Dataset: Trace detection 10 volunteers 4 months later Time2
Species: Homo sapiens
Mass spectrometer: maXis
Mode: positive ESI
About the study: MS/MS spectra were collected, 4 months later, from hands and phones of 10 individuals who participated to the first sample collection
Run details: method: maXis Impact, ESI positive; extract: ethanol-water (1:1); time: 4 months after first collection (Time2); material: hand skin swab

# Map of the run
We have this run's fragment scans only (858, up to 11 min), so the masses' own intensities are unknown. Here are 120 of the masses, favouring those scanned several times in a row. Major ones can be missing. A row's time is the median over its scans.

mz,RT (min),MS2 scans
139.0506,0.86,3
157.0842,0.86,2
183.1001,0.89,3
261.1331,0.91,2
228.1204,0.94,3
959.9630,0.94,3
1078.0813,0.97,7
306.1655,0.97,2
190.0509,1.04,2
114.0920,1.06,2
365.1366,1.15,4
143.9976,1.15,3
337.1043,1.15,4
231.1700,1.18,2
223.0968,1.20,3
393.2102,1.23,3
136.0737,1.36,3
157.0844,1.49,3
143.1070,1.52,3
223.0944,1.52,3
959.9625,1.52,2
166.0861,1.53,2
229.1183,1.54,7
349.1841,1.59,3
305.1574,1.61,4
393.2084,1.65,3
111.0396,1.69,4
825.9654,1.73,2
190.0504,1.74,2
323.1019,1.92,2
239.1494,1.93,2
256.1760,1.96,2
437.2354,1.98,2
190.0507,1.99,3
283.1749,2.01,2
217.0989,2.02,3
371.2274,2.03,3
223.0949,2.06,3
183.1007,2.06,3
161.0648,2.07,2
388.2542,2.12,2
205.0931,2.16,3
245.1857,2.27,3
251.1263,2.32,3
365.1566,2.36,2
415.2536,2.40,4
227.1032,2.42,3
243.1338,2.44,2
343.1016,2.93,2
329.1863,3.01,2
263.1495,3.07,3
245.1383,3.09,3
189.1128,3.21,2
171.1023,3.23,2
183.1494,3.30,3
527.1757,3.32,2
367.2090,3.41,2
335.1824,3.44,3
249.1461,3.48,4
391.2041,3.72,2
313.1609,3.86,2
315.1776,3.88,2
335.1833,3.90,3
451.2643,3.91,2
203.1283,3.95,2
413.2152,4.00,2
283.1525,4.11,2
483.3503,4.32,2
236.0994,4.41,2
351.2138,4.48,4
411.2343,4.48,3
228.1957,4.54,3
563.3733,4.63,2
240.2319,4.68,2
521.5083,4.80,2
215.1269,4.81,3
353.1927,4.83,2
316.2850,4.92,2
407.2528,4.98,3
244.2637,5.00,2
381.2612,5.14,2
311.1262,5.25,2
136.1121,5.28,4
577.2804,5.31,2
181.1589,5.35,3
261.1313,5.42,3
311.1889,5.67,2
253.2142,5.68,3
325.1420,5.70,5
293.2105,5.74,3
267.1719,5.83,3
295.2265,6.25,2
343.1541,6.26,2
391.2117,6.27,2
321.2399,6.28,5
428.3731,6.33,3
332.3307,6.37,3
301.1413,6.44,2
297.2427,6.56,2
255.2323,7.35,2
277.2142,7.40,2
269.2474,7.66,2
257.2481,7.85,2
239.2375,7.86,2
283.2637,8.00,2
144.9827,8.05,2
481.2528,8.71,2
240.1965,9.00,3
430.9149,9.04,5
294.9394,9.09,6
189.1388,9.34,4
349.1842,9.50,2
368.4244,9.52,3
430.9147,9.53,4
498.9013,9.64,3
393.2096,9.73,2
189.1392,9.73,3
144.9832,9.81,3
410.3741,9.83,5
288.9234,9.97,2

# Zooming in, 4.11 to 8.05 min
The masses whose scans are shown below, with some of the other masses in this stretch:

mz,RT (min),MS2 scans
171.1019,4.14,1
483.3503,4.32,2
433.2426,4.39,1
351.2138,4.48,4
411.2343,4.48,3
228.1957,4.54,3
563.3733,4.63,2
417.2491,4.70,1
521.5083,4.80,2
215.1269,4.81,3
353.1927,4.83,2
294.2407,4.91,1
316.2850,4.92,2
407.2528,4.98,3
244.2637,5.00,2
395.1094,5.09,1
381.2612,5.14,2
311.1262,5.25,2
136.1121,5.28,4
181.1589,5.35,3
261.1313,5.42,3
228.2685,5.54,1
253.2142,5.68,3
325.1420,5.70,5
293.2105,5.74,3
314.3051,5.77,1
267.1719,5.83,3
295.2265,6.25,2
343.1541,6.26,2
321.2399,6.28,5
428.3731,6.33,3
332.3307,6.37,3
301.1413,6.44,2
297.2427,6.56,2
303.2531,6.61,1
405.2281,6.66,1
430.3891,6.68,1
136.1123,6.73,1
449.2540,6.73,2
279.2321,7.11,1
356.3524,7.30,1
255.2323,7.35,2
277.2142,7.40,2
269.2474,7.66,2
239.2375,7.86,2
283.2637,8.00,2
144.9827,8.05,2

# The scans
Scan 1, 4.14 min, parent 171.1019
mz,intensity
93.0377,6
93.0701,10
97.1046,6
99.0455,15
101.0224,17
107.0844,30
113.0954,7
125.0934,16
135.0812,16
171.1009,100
The ion is C9H15O3+.
Assigned peaks: 93.0701 = C7H9+ (C2H6O3 lost); 99.0455 = C5H7O2+ (C4H8O lost); 101.0224 = C4H5O3+ (C5H10 lost); 107.0844 = C8H11+ (CH2O2 + H2O lost); 113.0954 = C7H13O+ (C2H2O2 lost); 135.0812 = C9H11O+ (2 H2O lost); 171.1009 = C9H15O3+ precursor
Structure candidates for C9H14O3 [M+H]+, most likely first: CC1CC(O)C2CC(=O)OCC12: 0.04; 5-methyl-3-(2-oxobutyl)-dihydrofuran-2-one, CCC(=O)CC1CC(C)OC1=O: 0.04; CC1CC2OC(=O)CC2C1CO: 0.04; O=C1CC2CCCCC(O)C2O1: 0.03; something else: 0.85

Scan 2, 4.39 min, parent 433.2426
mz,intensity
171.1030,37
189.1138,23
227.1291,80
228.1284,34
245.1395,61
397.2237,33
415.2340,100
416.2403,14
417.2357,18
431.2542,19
Ion formula probably C21H37O9+.
Assigned peaks: 171.1030 = C9H15O3+; 189.1138 = C9H17O4+; 227.1291 = C12H19O4+; 245.1395 = C12H21O5+; 397.2237 = C21H33O7+ (2 H2O lost); 415.2340 = C21H35O8+ (H2O lost)

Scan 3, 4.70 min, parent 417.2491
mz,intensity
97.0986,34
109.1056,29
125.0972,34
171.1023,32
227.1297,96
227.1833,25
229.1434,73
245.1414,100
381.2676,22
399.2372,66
Ion formula probably C21H37O8+. Much of the strong signal is not assigned to this ion.

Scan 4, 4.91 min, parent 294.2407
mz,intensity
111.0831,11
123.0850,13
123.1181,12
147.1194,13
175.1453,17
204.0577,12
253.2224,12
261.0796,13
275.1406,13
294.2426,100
Ion formula probably C16H33NNaO2+. This ion alone may not settle the call.

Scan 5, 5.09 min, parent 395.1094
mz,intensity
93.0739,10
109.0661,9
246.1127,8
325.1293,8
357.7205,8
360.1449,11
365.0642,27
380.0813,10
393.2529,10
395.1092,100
Ion formula probably C20H20NaO7+.

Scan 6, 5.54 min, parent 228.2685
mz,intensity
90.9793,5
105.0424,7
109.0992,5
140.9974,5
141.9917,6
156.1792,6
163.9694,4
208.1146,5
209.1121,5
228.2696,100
Ion formula probably C15H34N+.

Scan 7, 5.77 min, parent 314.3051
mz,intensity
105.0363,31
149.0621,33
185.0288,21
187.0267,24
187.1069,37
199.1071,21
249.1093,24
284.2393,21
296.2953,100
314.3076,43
Ion formula probably C19H40NO2+. Much of the strong signal is not assigned to this ion.

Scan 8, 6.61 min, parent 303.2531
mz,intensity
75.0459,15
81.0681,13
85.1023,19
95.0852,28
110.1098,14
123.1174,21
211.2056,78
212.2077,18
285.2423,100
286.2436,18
Tentatively the lipid MG 14:0 (C17H34O4, [M+H]+).
Assigned peaks: 81.0681 = C6H9+; 85.1023 = C6H13+; 95.0852 = C7H11+; 123.1174 = C9H15+; 211.2056 = C14H27O+ (C3H8O3 lost); 285.2423 = C17H33O3+ (H2O lost)

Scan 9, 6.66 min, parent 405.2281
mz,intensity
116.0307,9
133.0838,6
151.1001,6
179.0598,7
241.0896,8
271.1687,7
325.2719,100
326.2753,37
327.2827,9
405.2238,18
Likely formula C18H38O6S ([M+Na]+, ion C18H38NaO6S+). This ion alone may not settle the call.
Assigned peaks: 325.2719 = C18H38NaO3+ (SO3 lost); 405.2238 = C18H38NaO6S+ precursor

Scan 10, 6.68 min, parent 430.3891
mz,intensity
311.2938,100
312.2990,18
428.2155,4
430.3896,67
[M]+ of C25H52NO4; a weak lead is bis(2-hydroxyethyl)-methyl-(2-octadecanoyloxyethyl)azanium, CCCCCCCCCCCCCCCCCC(=O)OCC[N+](C)(CCO)CCO or something close to it.
Assigned peaks: 311.2938 = C20H39O2+; 430.3896 = C25H52NO4+ precursor

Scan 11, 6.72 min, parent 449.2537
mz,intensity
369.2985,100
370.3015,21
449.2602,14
Likely 2-[2-(2-tetradecoxyethoxy)ethoxy]ethyl hydrogen sulfate, CCCCCCCCCCCCCCOCCOCCOCCOS(=O)(=O)O or a close isomer (C20H42O7S, [M+Na]+). Class: Organic sulfuric acids and derivatives.
Assigned peaks: 369.2985 = C20H42NaO4+ (SO3 lost)

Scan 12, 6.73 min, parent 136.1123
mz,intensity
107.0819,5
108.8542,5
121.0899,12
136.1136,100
The ion is C9H14N+.

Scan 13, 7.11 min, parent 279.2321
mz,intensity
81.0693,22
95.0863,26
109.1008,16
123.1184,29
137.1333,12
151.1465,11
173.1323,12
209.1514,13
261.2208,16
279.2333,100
The ion is C18H31O2+. Class: Fatty Acyls.
Assigned peaks: 81.0693 = C6H9+; 95.0863 = C7H11+; 109.1008 = C8H13+; 123.1184 = C9H15+; 137.1333 = C10H17+; 151.1465 = C11H19+; 209.1514 = C13H21O2+ (C5H10 lost); 261.2208 = C18H29O+ (H2O lost); 279.2333 = C18H31O2+ precursor

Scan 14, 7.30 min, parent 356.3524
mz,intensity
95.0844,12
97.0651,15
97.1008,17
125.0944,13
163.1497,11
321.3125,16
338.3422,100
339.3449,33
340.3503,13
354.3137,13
The ion is C22H46NO2+.
Assigned peaks: 95.0844 = C7H11+; 97.0651 = C6H9O+; 97.1008 = C7H13+; 125.0944 = C8H13O+; 163.1497 = C12H19+; 321.3125 = C22H41O+ (H2O + NH3 lost); 338.3422 = C22H44NO+ (H2O lost)

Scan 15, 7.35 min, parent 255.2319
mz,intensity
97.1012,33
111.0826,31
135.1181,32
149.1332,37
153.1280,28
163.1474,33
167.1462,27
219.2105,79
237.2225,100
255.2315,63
The ion is C16H31O2+.
Assigned peaks: 97.1012 = C7H13+; 135.1181 = C10H15+; 153.1280 = C10H17O+; 219.2105 = C16H27+ (2 H2O lost); 237.2225 = C16H29O+ (H2O lost); 255.2315 = C16H31O2+ precursor

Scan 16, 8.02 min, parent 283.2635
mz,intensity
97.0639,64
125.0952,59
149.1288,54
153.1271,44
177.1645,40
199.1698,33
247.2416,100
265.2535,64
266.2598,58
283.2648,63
The ion is C18H35O2+.
Assigned peaks: 97.0639 = C6H9O+; 125.0952 = C8H13O+; 153.1271 = C10H17O+; 199.1698 = C12H23O2+ (C6H12 lost); 247.2416 = C18H31+ (2 H2O lost); 265.2535 = C18H33O+ (H2O lost); 283.2648 = C18H35O2+ precursor

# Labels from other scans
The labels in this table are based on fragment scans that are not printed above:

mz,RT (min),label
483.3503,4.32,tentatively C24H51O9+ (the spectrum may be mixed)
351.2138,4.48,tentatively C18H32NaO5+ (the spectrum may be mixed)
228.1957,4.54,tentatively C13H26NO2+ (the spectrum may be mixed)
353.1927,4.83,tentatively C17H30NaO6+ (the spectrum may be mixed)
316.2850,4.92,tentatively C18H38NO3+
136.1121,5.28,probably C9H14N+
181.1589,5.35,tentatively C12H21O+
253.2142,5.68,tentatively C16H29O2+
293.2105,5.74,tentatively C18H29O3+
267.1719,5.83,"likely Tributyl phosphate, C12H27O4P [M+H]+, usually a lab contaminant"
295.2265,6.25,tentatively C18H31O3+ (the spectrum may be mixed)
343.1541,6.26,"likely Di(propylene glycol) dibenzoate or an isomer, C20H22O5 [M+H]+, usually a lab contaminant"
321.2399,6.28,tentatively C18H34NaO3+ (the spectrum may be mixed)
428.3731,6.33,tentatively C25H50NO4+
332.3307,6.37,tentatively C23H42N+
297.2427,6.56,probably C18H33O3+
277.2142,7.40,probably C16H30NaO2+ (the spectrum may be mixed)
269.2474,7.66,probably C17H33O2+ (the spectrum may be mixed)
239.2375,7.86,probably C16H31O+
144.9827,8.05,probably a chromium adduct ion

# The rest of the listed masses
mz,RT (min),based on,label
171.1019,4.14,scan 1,C9H15O3+
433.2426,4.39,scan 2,tentatively C21H37O9+
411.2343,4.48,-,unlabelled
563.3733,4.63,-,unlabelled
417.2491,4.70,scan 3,tentatively C21H37O8+ (the spectrum may be mixed)
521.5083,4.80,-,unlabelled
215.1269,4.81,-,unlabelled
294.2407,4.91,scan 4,tentatively C16H33NNaO2+
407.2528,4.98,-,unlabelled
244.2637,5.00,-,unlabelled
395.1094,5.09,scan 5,tentatively C20H20NaO7+
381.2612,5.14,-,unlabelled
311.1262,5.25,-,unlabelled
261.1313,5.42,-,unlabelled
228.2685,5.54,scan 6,tentatively C15H34N+
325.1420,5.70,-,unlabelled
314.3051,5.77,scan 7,tentatively C19H40NO2+ (the spectrum may be mixed)
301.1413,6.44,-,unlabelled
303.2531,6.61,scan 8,"tentatively MG 14:0, C17H34O4 [M+H]+"
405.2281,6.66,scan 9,probably C18H38O6S [M+Na]+
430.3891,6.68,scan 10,"tentatively bis(2-hydroxyethyl)-methyl-(2-octadecanoyloxyethyl)azanium or an isomer, C25H52NO4 [M]+, usually a lab contaminant"
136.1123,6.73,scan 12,C9H14N+
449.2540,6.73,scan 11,"likely 2-[2-(2-tetradecoxyethoxy)ethoxy]ethyl hydrogen sulfate or an isomer, C20H42O7S [M+Na]+, usually a lab contaminant"
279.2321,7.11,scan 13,C18H31O2+
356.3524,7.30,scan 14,C22H46NO2+
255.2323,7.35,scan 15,C16H31O2+
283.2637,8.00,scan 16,C18H35O2+